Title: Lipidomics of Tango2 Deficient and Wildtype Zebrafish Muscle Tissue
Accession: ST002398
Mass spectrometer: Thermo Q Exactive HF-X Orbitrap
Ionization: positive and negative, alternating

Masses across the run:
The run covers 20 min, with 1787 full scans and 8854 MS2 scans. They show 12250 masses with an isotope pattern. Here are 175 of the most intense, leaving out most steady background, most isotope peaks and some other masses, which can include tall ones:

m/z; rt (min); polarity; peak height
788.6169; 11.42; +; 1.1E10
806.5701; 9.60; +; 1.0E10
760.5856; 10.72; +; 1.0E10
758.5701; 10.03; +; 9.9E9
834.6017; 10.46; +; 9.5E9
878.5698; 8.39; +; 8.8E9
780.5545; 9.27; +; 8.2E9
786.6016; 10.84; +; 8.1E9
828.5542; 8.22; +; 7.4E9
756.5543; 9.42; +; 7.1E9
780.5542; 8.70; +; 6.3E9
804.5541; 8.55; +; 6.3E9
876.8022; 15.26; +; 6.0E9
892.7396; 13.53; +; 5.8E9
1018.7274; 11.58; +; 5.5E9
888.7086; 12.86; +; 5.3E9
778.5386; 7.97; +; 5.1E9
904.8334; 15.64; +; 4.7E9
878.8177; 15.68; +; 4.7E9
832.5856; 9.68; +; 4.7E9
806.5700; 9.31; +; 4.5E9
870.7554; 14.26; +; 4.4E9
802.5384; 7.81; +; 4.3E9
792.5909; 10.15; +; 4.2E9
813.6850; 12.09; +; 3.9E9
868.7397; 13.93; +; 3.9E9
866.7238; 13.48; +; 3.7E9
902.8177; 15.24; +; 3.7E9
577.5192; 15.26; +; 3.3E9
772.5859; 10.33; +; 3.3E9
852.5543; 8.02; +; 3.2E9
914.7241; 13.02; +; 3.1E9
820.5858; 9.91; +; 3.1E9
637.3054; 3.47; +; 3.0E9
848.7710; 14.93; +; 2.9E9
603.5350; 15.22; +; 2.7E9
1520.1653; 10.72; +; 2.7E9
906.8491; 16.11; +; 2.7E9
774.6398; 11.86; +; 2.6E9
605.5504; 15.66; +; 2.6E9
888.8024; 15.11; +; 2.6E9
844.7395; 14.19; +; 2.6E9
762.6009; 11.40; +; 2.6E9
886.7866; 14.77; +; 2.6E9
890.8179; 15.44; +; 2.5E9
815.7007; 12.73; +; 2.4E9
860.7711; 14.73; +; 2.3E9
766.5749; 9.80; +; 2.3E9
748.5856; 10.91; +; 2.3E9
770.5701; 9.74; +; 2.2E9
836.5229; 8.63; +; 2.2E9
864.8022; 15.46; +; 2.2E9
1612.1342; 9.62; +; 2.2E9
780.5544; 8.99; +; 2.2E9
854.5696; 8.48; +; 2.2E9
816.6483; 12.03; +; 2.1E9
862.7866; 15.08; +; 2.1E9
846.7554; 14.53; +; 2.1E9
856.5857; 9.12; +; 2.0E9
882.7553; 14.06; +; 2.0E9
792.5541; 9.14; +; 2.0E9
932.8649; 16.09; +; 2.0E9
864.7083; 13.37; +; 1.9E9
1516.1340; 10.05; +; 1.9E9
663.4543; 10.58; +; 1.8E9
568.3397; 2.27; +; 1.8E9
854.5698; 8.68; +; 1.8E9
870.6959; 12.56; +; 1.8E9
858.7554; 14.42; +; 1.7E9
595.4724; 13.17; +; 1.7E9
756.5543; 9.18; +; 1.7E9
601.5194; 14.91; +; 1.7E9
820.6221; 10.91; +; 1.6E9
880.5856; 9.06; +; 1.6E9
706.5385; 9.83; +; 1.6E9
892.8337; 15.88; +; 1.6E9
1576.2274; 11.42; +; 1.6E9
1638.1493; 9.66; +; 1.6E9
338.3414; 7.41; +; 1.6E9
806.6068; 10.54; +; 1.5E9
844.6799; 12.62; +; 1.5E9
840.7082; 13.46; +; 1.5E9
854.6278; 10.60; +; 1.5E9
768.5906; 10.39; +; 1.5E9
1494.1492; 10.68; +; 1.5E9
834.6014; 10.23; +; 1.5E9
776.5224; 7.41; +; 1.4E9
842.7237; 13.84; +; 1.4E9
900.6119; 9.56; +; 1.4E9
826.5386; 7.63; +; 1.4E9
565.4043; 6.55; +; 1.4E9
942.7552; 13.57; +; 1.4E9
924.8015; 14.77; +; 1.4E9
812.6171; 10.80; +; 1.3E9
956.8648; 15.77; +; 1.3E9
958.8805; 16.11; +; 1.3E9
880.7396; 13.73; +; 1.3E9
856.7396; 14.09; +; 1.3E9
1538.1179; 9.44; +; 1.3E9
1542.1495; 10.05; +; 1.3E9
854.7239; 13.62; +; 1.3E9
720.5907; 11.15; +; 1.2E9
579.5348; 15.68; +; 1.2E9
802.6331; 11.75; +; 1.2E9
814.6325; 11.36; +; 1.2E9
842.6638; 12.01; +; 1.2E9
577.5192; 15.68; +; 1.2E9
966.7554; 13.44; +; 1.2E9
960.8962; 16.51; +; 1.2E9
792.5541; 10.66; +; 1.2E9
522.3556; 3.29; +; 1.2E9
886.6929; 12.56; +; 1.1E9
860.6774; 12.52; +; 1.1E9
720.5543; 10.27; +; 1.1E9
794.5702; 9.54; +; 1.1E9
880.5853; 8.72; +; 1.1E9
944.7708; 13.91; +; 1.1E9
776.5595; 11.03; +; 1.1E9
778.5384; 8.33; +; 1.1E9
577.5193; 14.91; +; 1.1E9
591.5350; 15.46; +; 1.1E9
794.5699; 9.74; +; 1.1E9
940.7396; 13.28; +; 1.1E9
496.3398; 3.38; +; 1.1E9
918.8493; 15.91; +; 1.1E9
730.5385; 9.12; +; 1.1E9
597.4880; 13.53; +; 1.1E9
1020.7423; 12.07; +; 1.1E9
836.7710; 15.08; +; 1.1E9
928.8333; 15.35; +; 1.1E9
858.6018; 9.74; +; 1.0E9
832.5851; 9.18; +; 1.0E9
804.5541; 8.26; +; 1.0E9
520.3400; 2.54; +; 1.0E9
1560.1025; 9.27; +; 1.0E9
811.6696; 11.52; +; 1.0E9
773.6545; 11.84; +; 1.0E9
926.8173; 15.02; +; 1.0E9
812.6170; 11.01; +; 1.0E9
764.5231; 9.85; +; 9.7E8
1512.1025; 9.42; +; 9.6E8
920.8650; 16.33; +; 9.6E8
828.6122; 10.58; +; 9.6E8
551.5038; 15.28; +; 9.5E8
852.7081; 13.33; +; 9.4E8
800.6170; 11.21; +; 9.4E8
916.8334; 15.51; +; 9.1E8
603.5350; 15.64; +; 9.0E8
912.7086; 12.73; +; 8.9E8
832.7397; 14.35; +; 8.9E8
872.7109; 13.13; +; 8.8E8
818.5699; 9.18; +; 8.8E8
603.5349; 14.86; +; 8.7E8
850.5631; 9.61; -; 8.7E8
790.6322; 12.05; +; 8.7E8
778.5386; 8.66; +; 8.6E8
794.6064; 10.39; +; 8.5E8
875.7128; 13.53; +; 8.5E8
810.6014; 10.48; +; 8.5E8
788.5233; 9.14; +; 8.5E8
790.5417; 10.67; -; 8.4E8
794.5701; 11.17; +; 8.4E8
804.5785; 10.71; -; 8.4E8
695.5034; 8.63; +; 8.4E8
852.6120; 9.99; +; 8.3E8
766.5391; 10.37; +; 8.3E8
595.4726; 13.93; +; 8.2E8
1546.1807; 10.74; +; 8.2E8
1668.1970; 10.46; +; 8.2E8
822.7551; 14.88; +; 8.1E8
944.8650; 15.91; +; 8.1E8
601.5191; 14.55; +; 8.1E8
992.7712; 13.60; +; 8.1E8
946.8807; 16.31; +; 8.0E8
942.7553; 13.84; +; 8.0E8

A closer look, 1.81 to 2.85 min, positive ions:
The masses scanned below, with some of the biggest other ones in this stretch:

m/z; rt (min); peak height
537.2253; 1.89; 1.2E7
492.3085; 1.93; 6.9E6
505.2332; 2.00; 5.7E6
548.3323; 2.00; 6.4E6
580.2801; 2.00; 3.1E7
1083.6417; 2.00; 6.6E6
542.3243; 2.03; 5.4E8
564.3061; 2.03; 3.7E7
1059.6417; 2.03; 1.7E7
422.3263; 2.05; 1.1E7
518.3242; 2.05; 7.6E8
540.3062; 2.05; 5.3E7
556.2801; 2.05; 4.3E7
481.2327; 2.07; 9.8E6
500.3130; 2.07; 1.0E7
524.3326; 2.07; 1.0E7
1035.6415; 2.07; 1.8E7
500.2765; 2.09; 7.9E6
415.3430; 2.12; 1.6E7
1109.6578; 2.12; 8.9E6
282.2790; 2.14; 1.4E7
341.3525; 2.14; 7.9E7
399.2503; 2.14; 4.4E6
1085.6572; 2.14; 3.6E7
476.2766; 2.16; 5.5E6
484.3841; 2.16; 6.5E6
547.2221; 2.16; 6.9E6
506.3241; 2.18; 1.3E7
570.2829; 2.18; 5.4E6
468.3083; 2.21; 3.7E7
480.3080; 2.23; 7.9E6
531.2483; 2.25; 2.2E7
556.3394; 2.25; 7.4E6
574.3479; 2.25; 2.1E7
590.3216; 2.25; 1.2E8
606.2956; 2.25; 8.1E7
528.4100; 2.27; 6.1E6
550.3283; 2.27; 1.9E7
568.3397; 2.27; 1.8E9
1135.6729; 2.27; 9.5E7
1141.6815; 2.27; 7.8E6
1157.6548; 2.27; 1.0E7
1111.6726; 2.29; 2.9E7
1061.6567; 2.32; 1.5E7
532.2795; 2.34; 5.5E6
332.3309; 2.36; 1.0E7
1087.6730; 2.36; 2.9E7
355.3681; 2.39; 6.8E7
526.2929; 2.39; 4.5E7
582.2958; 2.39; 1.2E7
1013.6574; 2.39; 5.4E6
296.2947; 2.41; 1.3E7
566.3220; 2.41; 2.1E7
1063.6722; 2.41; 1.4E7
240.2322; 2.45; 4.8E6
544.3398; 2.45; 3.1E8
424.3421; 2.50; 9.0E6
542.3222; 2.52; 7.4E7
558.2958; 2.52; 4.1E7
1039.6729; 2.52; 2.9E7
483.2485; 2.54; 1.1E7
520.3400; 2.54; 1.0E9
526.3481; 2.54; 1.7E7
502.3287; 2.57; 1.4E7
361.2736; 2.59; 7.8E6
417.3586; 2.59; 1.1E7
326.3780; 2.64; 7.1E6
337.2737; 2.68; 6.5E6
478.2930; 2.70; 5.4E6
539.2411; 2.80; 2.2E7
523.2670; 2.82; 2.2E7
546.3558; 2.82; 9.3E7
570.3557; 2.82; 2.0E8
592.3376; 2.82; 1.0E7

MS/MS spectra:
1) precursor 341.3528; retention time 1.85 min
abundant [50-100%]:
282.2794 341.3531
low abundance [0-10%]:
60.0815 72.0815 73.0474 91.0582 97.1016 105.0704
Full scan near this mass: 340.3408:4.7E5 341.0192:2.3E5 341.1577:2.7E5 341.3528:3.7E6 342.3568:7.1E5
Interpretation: Ion C21H45N2O+, likely [M]+ of C21H45N2O; structure open. Estimated probability 0.84.
Ranked candidates for C21H45N2O [M]+:
  CCCCCCCCCCCCCC(=O)NCCCC[N+](C)(C)C (in silico): 0.18
  not listed: 0.82
Fragment ions:
  72.0815 = C4H10N+
  105.0704 = C8H9+
  282.2794 = C18H36NO+ (C3H9N lost)
  341.3531 = C21H45N2O+ (precursor)

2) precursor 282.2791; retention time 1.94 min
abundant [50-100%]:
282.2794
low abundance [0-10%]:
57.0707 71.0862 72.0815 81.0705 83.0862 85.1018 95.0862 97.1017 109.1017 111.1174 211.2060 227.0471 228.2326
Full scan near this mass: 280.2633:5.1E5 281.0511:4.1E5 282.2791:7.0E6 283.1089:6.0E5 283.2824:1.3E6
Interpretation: Composition C18H36NO+; not identified further. Estimated probability 0.99.
Fragment ions:
  57.0707 = C4H9+
  71.0862 = C5H11+
  72.0815 = C4H10N+
  81.0705 = C6H9+
  83.0862 = C6H11+
  85.1018 = C6H13+
  95.0862 = C7H11+
  97.1017 = C7H13+
  109.1017 = C8H13+
  111.1174 = C8H15+
  211.2060 = C14H27O+ (C4H9N lost)
  228.2326 = C14H30NO+ (C4H6 lost)
  282.2794 = C18H36NO+ (precursor)

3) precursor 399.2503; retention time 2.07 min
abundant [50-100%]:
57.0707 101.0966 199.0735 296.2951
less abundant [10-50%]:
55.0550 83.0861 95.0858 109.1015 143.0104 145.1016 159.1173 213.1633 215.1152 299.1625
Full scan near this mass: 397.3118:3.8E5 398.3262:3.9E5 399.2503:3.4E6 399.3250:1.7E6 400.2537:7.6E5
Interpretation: Likely Tri(butoxyethyl)phosphate, CCCCOCCOP(=O)(OCCOCCCC)OCCOCCCC (C18H39O7P, [M+H]+). Estimated probability 0.75.
Ranked candidates for C18H39O7P [M+H]+:
  Tri(butoxyethyl)phosphate, CCCCOCCOP(=O)(OCCOCCCC)OCCOCCCC: 0.75
  tris[2-(2-methylpropoxy)ethyl] phosphate, CC(C)COCCOP(=O)(OCCOCC(C)C)OCCOCC(C)C: 0.05
  not listed: 0.20
Fragment ions:
  55.0550 = C4H7+
  57.0707 = C4H9+ (*CCCC)
  83.0861 = C6H11+
  95.0858 = C7H11+
  101.0966 = C6H13O+ (*CCOCCCC)
  109.1015 = C8H13+
  143.0104 = C2H8O5P+
  145.1016 = C11H13+
  159.1173 = C12H15+
  199.0735 = C6H16O5P+
  299.1625 = C12H28O6P+ (*OP(=O)(OCCOCCCC)OCCOCCCC)

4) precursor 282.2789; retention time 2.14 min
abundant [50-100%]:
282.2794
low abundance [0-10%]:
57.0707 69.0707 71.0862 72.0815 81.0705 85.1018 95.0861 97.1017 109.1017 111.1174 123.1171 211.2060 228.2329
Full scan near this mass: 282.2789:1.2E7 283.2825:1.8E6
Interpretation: Composition C18H36NO+; not identified further. Estimated probability 0.99.
Fragment ions:
  57.0707 = C4H9+
  69.0707 = C5H9+
  71.0862 = C5H11+
  72.0815 = C4H10N+
  81.0705 = C6H9+
  85.1018 = C6H13+
  95.0861 = C7H11+
  97.1017 = C7H13+
  109.1017 = C8H13+
  111.1174 = C8H15+
  123.1171 = C9H15+
  211.2060 = C14H27O+ (C4H9N lost)
  228.2329 = C14H30NO+ (C4H6 lost)
  282.2794 = C18H36NO+ (precursor)

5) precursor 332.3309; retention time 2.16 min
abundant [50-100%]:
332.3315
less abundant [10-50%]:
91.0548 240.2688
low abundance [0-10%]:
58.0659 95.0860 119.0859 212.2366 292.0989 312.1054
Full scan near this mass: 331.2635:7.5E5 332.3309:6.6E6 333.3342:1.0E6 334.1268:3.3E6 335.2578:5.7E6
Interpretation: Benzyl-dimethyl-tetradecylammonium, CCCCCCCCCCCCCC[N+](C)(C)Cc1ccccc1 or a close isomer (C23H42N, [M]+). Estimated probability 0.95.
Fragment ions:
  58.0659 = C3H8N+
  91.0548 = C7H7+
  119.0859 = C9H11+
  240.2688 = C16H34N+ (C7H8 lost)
  332.3315 = C23H42N+ (precursor)

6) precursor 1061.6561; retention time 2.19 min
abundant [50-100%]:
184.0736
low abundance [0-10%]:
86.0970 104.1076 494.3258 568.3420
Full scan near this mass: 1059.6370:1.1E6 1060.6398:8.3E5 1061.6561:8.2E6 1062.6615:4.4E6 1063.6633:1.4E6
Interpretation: Tentative composition C52H100N2NaO14P2+. Another ion of the same compound would help confirm this. Estimated probability 0.66.
Fragment ions:
  86.0970 = C5H12N+
  104.1076 = C5H14NO+

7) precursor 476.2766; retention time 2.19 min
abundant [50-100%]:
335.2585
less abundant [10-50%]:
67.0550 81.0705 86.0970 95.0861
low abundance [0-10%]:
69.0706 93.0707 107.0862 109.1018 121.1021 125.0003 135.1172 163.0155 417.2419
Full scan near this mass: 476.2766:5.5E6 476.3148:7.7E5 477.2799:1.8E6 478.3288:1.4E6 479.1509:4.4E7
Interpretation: Fragments are those of a lysophosphatidylethanolamine. Mass fits LPE 18:3, C23H42NO7P, as [M+H]+. The chain is known only by its carbons and double bonds.
Fragment ions:
  67.0550 = C5H7+
  69.0706 = C5H9+
  81.0705 = C6H9+
  93.0707 = C7H9+
  95.0861 = C7H11+
  107.0862 = C8H11+
  109.1018 = C8H13+
  121.1021 = C9H13+
  135.1172 = C10H15+
  163.0155 = C5H8O4P+
  335.2585 = C21H35O3+
  417.2419 = C21H38O6P+ (C2H5NO lost)

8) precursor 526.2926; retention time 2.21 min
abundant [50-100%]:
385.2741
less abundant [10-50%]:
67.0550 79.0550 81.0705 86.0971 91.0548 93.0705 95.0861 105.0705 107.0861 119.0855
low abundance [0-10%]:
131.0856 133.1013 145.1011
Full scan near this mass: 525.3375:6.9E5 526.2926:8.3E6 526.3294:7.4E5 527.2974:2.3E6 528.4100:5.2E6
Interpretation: Level 3: LPE 22:6 | C27H44NO7P | [M+H]+.
Fragment ions:
  67.0550 = C5H7+
  79.0550 = C6H7+
  81.0705 = C6H9+
  91.0548 = C7H7+
  93.0705 = C7H9+
  95.0861 = C7H11+
  105.0705 = C8H9+
  107.0861 = C8H11+
  119.0855 = C9H11+
  131.0856 = C10H11+
  133.1013 = C10H13+
  145.1011 = C11H13+

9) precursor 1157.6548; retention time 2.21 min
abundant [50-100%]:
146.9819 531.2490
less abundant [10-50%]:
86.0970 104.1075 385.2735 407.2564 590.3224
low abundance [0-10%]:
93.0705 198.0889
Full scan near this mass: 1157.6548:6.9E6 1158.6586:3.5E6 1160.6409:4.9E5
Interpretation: Composition C60H100N2NaO14P2+; not identified further. Estimated probability 0.93. Class: Glycerophospholipids.
Fragment ions:
  86.0970 = C5H12N+
  104.1075 = C5H14NO+
  146.9819 = C2H5NaO4P+

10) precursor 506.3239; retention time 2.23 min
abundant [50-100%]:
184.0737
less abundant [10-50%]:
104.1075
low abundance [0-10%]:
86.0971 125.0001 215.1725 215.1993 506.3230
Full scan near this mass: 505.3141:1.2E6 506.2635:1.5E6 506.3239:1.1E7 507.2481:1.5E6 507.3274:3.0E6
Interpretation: LPC 17:2, C25H48NO7P, [M+H]+; lysophosphatidylcholine by its class-specific fragments. The chain is known only by its carbons and double bonds.
Fragment ions:
  86.0971 = C5H12N+
  104.1075 = C5H14NO+
  184.0737 = C5H15NO4P+
  506.3230 = C25H49NO7P+ (precursor)

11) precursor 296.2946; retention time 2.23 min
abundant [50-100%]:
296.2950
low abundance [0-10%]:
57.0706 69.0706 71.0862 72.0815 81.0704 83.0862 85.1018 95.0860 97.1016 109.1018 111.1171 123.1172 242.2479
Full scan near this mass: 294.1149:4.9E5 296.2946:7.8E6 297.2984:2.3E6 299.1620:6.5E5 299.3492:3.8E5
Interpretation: Composition C19H38NO+; not identified further. Estimated probability 0.92.
Fragment ions:
  57.0706 = C4H9+
  69.0706 = C5H9+
  71.0862 = C5H11+
  72.0815 = C4H10N+
  81.0704 = C6H9+
  83.0862 = C6H11+
  85.1018 = C6H13+
  95.0860 = C7H11+
  97.1016 = C7H13+
  109.1018 = C8H13+
  111.1171 = C8H15+
  123.1172 = C9H15+
  296.2950 = C19H38NO+ (precursor)

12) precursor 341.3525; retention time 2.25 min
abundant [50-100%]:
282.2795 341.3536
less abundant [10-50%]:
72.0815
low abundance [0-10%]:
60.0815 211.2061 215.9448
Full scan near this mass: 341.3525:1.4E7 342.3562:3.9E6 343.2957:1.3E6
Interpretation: Ion C21H45N2O+, likely [M]+ of C21H45N2O; structure open. Estimated probability 0.85.
Ranked candidates for C21H45N2O [M]+:
  CCCCCCCCCCCCCC(=O)NCCCC[N+](C)(C)C (in silico): 0.18
  not listed: 0.82
Fragment ions:
  72.0815 = C4H10N+
  211.2061 = C14H27O+
  282.2795 = C18H36NO+ (C3H9N lost)
  341.3536 = C21H45N2O+ (precursor)

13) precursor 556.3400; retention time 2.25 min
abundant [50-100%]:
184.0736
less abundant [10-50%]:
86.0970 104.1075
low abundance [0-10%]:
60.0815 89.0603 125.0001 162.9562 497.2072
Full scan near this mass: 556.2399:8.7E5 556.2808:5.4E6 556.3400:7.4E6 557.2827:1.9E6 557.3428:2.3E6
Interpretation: LPC 21:5, C29H50NO7P, [M+H]+; lysophosphatidylcholine by its class-specific fragments. Double-bond position and branching are not determined.
Fragment ions:
  86.0970 = C5H12N+
  104.1075 = C5H14NO+
  184.0736 = C5H15NO4P+

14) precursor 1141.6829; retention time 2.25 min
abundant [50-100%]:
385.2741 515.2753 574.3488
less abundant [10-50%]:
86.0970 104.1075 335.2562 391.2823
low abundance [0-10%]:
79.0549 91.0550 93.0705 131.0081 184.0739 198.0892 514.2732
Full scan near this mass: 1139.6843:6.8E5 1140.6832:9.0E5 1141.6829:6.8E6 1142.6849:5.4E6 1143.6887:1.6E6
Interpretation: By mass alone: 104.1075 C5H14NO+, 86.0970 C5H12N+.

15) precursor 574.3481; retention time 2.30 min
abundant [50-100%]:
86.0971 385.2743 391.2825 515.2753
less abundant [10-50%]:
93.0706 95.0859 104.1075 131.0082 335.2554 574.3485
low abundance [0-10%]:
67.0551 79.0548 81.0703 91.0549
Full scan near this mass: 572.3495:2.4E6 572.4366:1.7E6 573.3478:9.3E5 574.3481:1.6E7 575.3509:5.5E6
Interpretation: A weak lead: LPC 19:1;O, C27H54NO8P, [M+Na]+. Estimated probability 0.53.
Fragment ions:
  67.0551 = C5H7+
  79.0548 = C6H7+
  81.0703 = C6H9+
  86.0971 = C5H12N+
  91.0549 = C7H7+
  93.0706 = C7H9+
  95.0859 = C7H11+
  104.1075 = C5H14NO+
  391.2825 = C22H40NaO4+
  515.2753 = C24H45NaO8P+ (C3H9N lost)
  574.3485 = C27H54NNaO8P+ (precursor)

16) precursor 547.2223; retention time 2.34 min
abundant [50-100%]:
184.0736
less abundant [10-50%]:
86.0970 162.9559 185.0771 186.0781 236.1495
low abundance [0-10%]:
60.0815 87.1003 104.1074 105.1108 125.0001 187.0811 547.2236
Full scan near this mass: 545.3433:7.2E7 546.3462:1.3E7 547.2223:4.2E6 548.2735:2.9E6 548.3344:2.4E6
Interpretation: By mass alone: 104.1074 C5H14NO+, 86.0970 C5H12N+.

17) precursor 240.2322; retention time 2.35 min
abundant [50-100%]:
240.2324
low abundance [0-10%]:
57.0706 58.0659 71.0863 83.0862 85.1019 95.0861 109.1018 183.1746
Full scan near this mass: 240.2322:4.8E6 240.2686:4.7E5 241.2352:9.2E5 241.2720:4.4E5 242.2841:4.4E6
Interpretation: Composition C15H30NO+; not identified further. Estimated probability 1.00.
Fragment ions:
  57.0706 = C4H9+
  58.0659 = C3H8N+
  71.0863 = C5H11+
  83.0862 = C6H11+
  85.1019 = C6H13+
  95.0861 = C7H11+
  109.1018 = C8H13+
  183.1746 = C12H23O+ (C3H7N lost)
  240.2324 = C15H30NO+ (precursor)

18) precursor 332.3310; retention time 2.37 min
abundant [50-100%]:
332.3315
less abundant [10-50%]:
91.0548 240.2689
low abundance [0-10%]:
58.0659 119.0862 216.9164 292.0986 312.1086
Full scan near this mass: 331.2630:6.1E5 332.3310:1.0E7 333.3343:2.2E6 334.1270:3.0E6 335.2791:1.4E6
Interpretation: Composition C23H42N+; not identified further. Estimated probability 1.00.
Fragment ions:
  58.0659 = C3H8N+
  91.0548 = C7H7+
  240.2689 = C16H34N+ (C7H8 lost)
  332.3315 = C23H42N+ (precursor)

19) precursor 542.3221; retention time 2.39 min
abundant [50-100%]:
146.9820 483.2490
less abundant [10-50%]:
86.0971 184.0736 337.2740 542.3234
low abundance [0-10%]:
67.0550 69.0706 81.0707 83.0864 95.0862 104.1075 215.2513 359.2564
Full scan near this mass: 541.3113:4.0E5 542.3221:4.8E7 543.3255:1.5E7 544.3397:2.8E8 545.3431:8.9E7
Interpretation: Ion C26H50NNaO7P+, likely [M+Na]+ of C26H50NO7P; structure open. Estimated probability 0.98. Class: Glycerophospholipids.
Fragment ions:
  86.0971 = C5H12N+
  95.0862 = C7H11+
  104.1075 = C5H14NO+
  146.9820 = C2H5NaO4P+
  359.2564 = C21H36NaO3+
  483.2490 = C23H41NaO7P+ (C3H9N lost)
  542.3234 = C26H50NNaO7P+ (precursor)

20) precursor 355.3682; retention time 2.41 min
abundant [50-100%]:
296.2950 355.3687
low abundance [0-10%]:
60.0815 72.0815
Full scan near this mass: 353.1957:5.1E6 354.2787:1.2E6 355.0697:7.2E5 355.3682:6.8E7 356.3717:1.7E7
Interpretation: Ion C22H47N2O+, likely [M]+ of C22H47N2O; structure open. Estimated probability 0.73.
Fragment ions:
  72.0815 = C4H10N+
  296.2950 = C19H38NO+ (C3H9N lost)
  355.3687 = C22H47N2O+ (precursor)

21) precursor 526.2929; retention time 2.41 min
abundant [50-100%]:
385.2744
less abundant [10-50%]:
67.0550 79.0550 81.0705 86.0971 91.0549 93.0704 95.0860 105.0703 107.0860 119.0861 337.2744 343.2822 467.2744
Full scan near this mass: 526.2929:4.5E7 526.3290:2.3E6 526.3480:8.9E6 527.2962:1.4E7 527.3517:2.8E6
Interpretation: lysophosphatidylethanolamine; LPE 22:6; C27H44NO7P; [M+H]+.
Fragment ions:
  67.0550 = C5H7+
  79.0550 = C6H7+
  81.0705 = C6H9+
  91.0549 = C7H7+
  93.0704 = C7H9+
  95.0860 = C7H11+
  105.0703 = C8H9+
  107.0860 = C8H11+
  119.0861 = C9H11+
  337.2744 = C21H37O3+
  385.2744 = C25H37O3+

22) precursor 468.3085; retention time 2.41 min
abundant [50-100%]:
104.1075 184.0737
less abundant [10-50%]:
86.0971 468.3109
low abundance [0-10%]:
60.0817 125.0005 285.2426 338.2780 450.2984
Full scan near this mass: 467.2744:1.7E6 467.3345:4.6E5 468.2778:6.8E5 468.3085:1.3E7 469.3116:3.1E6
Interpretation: lysophosphatidylcholine; LPC 14:0; C22H46NO7P; [M+H]+.
Fragment ions:
  86.0971 = C5H12N+
  104.1075 = C5H14NO+
  184.0737 = C5H15NO4P+
  450.2984 = C22H45NO6P+ (H2O lost)
  468.3109 = C22H47NO7P+ (precursor)

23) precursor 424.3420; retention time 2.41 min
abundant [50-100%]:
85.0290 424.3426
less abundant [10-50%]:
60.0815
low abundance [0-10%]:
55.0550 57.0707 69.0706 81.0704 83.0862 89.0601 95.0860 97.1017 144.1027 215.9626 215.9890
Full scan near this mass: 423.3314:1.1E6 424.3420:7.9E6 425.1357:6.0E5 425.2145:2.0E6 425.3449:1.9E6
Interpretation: Composition C25H46NO4+; not identified further. Estimated probability 1.00.
Fragment ions:
  60.0815 = C3H10N+
  69.0706 = C5H9+
  83.0862 = C6H11+
  85.0290 = C4H5O2+
  97.1017 = C7H13+
  424.3426 = C25H46NO4+ (precursor)

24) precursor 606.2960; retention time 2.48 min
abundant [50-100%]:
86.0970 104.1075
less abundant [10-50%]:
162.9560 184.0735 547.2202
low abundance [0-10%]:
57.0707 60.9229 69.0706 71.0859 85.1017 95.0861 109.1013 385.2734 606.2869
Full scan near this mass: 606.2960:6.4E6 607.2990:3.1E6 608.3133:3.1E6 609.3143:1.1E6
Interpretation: Probably LPC 22:6, C30H50NO7P, as [M+K]+. Another ion of the same compound would help confirm this. Estimated probability 0.78.
Fragment ions:
  86.0970 = C5H12N+
  95.0861 = C7H11+
  104.1075 = C5H14NO+
  162.9560 = C2H5KO4P+

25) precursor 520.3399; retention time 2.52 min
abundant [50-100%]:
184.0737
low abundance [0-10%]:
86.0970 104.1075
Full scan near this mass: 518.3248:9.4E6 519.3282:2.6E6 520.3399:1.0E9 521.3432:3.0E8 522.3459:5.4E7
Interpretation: Comes out with scan 19, and together they fit one molecule, C26H50NO7P, as [M+Na]+ there and [M+H]+ here. LPC 18:2, C26H50NO7P, [M+H]+; lysophosphatidylcholine by its class-specific fragments.
Fragment ions:
  86.0970 = C5H12N+
  104.1075 = C5H14NO+
  184.0737 = C5H15NO4P+

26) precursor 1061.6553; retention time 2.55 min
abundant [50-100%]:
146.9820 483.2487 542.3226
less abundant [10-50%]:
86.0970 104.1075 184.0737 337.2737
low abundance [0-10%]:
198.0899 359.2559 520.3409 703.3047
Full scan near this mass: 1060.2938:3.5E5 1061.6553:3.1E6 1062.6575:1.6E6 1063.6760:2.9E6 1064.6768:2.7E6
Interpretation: Composition C52H100N2NaO14P2+; not identified further. Estimated probability 0.90. Class: Glycerophospholipids.
Fragment ions:
  86.0970 = C5H12N+
  104.1075 = C5H14NO+
  146.9820 = C2H5NaO4P+
  337.2737 = C19H38NaO3+
  359.2559 = C18H35N2O5+

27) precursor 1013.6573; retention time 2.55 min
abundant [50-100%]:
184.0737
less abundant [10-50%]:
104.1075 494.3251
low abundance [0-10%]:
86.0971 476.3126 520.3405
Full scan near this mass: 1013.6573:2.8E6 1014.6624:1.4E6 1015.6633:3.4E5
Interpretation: By mass alone: 104.1075 C5H14NO+, 86.0971 C5H12N+.

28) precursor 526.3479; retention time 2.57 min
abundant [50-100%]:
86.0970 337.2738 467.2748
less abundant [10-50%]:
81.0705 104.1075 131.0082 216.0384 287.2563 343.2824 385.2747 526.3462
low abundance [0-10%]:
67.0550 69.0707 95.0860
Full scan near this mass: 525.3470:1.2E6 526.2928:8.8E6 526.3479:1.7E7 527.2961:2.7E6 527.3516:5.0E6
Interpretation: Neutral losses: C3H9N to 467.2748. By mass alone: 104.1075 C5H14NO+, 95.0860 C7H11+, 86.0970 C5H12N+, 81.0705 C6H9+, 69.0707 C5H9+, 67.0550 C5H7+.

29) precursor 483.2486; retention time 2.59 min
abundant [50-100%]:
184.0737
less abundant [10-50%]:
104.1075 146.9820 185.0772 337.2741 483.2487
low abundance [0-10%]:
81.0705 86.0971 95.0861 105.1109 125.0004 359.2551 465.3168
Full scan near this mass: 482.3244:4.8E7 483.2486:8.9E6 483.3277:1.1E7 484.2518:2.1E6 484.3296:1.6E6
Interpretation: This mass peaks at the same time as that of scan 19, which has this ion among its fragments, so it may be a piece broken off in the ion source. Without that clue: By mass alone: 104.1075 C5H14NO+, 86.0971 C5H12N+. The spectrum may be mixed.

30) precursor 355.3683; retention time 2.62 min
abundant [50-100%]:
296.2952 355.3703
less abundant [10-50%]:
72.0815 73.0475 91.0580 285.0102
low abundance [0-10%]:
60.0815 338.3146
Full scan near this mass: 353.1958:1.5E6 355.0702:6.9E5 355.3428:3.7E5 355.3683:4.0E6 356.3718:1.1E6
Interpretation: Ion C22H47N2O+, likely [M]+ of C22H47N2O; structure open. Estimated probability 0.73.
Fragment ions:
  72.0815 = C4H10N+
  296.2952 = C19H38NO+ (C3H9N lost)
  355.3703 = C22H47N2O+ (precursor)

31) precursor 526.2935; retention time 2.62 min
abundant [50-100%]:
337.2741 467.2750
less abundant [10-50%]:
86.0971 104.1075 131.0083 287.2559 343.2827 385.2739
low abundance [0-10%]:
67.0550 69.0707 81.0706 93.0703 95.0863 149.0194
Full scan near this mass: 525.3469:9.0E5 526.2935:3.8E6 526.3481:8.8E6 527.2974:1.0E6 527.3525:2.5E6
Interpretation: Ion C27H45NO7P+, likely [M+H]+ of C27H44NO7P; structure open. The spectrum may be mixed.

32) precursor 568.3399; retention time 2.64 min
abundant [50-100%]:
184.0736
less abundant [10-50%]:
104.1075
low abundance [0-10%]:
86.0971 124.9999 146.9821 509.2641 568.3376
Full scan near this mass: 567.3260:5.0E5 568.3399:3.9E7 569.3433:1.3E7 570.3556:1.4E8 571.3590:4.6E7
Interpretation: Elutes with scan 24, and together they fit one molecule, C30H50NO7P, as [M+K]+ there and [M+H]+ here. Probably LPC 22:6, C30H50NO7P, as [M+H]+. Estimated probability 0.84.
Fragment ions:
  86.0971 = C5H12N+
  104.1075 = C5H14NO+
  184.0736 = C5H15NO4P+
  568.3376 = C30H51NO7P+ (precursor)

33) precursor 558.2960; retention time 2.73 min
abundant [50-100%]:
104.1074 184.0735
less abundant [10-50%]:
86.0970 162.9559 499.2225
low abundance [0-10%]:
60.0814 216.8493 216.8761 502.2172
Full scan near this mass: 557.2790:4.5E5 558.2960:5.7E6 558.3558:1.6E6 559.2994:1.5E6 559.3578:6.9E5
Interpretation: This mass peaks at the same time as that of scan 25, and together they fit one molecule, C26H50NO7P, as [M+H]+ there and [M+K]+ here. Probably LPC 18:2, C26H50NO7P, as [M+K]+. Estimated probability 0.78.
Fragment ions:
  86.0970 = C5H12N+
  104.1074 = C5H14NO+
  162.9559 = C2H5KO4P+

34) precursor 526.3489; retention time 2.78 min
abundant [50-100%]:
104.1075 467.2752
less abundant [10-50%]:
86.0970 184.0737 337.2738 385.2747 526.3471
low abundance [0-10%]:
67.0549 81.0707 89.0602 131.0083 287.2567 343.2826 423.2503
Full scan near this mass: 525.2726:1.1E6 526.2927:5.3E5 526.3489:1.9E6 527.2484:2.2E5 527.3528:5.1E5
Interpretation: A weak lead: LPC 17:0;O, C25H52NO8P, [M+H]+. This scan alone may not settle the call. Estimated probability 0.79.
Fragment ions:
  67.0549 = C5H7+
  86.0970 = C5H12N+
  89.0602 = C4H9O2+
  104.1075 = C5H14NO+
  184.0737 = C5H15NO4P+
  526.3471 = C25H53NO8P+ (precursor)

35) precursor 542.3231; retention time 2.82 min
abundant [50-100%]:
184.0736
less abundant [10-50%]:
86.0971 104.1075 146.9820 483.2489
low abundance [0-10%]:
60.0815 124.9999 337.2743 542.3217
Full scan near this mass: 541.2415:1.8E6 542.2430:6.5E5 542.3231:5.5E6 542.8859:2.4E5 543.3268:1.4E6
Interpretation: This mass peaks at the same time as that of scan 25, and together they fit one molecule, C26H50NO7P, as [M+H]+ there and [M+Na]+ here. The ion is then C26H50NNaO7P+.
Fragment ions:
  86.0971 = C5H12N+
  104.1075 = C5H14NO+
  146.9820 = C2H5NaO4P+
  337.2743 = C21H37O3+
  483.2489 = C23H41NaO7P+ (C3H9N lost)
  542.3217 = C26H50NNaO7P+ (precursor)

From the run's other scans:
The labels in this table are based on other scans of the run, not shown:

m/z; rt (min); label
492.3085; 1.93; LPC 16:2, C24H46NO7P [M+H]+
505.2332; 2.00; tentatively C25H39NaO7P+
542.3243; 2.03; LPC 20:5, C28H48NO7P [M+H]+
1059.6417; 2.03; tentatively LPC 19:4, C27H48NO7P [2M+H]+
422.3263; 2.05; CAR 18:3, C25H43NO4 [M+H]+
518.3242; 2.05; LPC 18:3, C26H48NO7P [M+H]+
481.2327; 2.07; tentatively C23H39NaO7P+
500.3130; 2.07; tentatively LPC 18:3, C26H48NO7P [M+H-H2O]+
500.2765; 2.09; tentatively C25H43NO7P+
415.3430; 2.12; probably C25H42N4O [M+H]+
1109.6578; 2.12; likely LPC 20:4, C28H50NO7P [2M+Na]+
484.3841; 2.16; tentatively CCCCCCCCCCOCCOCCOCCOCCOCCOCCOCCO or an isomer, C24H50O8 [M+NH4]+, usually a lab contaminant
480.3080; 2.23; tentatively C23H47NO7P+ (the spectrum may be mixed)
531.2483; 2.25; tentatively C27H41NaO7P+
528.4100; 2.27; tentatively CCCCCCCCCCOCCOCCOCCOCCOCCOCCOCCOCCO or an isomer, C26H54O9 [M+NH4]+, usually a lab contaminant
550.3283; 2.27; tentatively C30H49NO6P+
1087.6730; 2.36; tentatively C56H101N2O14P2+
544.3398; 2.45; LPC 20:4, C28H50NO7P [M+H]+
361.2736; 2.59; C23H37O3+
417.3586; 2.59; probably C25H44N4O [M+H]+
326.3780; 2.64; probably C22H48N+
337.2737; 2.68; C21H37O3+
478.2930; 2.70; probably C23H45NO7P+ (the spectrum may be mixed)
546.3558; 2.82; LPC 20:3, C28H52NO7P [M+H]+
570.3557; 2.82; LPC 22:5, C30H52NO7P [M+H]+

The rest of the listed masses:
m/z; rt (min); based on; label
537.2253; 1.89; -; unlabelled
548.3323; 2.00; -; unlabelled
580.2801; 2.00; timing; probably [M+K]+ of the molecule that gives 542.3243 (LPC 20:5)
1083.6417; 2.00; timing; probably [2M+H]+ of the molecule that gives 542.3243 (LPC 20:5)
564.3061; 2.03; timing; probably [M+Na]+ of the molecule that gives 542.3243 (LPC 20:5)
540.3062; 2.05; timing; probably [M+Na]+ of the molecule that gives 518.3242 (LPC 18:3)
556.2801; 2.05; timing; probably [M+K]+ of the molecule that gives 518.3242 (LPC 18:3)
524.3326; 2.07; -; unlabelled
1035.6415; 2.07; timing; probably [2M+H]+ of the molecule that gives 518.3242 (LPC 18:3)
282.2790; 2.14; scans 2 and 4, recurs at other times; C18H36NO+ (perhaps background, or a peak's tail)
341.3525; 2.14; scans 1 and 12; probably C21H45N2O [M]+
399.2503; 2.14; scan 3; likely Tri(butoxyethyl)phosphate, C18H39O7P [M+H]+, usually a lab contaminant
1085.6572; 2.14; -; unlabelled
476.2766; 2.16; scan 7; LPE 18:3, C23H42NO7P [M+H]+
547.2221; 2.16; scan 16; unlabelled
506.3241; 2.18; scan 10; LPC 17:2, C25H48NO7P [M+H]+
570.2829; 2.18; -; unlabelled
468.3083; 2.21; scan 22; LPC 14:0, C22H46NO7P [M+H]+
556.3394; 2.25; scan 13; LPC 21:5, C29H50NO7P [M+H]+
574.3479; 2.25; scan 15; tentatively LPC 19:1;O, C27H54NO8P [M+Na]+
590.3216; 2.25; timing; probably [M+Na]+ of the molecule that gives 568.3397 (likely LPC 22:6)
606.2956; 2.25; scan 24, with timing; probably [M+K]+ of the molecule that gives 568.3397 (likely LPC 22:6)
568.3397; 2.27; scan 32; likely LPC 22:6, C30H50NO7P [M+H]+
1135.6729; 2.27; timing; probably [2M+H]+ of the molecule that gives 568.3397 (likely LPC 22:6)
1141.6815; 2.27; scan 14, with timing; probably [2M+K]+ of the molecule that gives 574.3479 (tentatively LPC 19:1;O)
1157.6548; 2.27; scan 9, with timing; probably [2M+Na]+ of the molecule that gives 568.3397 (likely LPC 22:6)
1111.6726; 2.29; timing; probably [2M+H]+ of the molecule that gives 556.3394 (LPC 21:5)
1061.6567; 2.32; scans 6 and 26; tentatively C52H100N2NaO14P2+
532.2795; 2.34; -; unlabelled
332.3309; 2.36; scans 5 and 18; Benzyl-dimethyl-tetradecylammonium or an isomer, C23H42N [M]+, usually a lab contaminant
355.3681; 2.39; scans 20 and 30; probably C22H47N2O [M]+
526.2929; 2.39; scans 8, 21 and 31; LPE 22:6, C27H44NO7P [M+H]+
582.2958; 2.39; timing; probably [M+K]+ of the molecule that gives 544.3398 (LPC 20:4)
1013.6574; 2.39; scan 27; unlabelled
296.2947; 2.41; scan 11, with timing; C19H38NO+, probably an in-source fragment of the molecule that gives 355.3681 (C22H47N2O)
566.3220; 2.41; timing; probably [M+Na]+ of the molecule that gives 544.3398 (LPC 20:4)
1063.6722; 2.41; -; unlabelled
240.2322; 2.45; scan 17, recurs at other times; C15H30NO+ (perhaps background, or a peak's tail)
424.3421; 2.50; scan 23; C25H46NO4+
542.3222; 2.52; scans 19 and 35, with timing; probably [M+Na]+ of the molecule that gives 520.3400 (LPC 18:2)
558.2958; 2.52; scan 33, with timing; probably [M+K]+ of the molecule that gives 520.3400 (LPC 18:2)
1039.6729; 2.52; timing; probably [2M+H]+ of the molecule that gives 520.3400 (LPC 18:2)
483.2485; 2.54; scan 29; unlabelled
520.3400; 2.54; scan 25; LPC 18:2, C26H50NO7P [M+H]+
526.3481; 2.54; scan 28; unlabelled
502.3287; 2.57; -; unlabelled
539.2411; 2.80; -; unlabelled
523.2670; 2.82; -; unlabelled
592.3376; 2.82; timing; probably [M+Na]+ of the molecule that gives 570.3557 (LPC 22:5)

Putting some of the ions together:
- At 2.03 min, 4 masses probably come from one molecule, LPC 20:5 (C28H48NO7P): 542.3243 [M+H]+, 564.3061 [M+Na]+, 580.2801 [M+K]+ and 1083.6417 [2M+H]+.
- At 2.05 min, 4 masses probably come from one molecule, LPC 18:3 (C26H48NO7P): 518.3242 [M+H]+, 540.3062 [M+Na]+, 556.2801 [M+K]+ and 1035.6415 [2M+H]+.
- At 2.25 min, 2 masses probably come from one molecule, LPC 21:5 (C29H50NO7P): 556.3394 [M+H]+ and 1111.6726 [2M+H]+.
- At 2.25 min, 2 masses probably come from one molecule, tentatively LPC 19:1;O (C27H54NO8P): 574.3479 [M+Na]+ and 1141.6815 [2M+K]+.
- At 2.27 min, 5 masses probably come from one molecule, likely LPC 22:6 (C30H50NO7P): 568.3397 [M+H]+, 590.3216 [M+Na]+, 606.2956 [M+K]+, 1135.6729 [2M+H]+ and 1157.6548 [2M+Na]+.
- At 2.39 min, 2 masses probably come from one molecule, C22H47N2O: 355.3681 [M]+ and 296.2947 fragment.
- At 2.45 min, 3 masses probably come from one molecule, LPC 20:4 (C28H50NO7P): 544.3398 [M+H]+, 566.3220 [M+Na]+ and 582.2958 [M+K]+.
- At 2.54 min, 4 masses probably come from one molecule, LPC 18:2 (C26H50NO7P): 520.3400 [M+H]+, 542.3222 [M+Na]+, 558.2958 [M+K]+ and 1039.6729 [2M+H]+.
- At 2.82 min, 2 masses probably come from one molecule, LPC 22:5 (C30H52NO7P): 570.3557 [M+H]+ and 592.3376 [M+Na]+.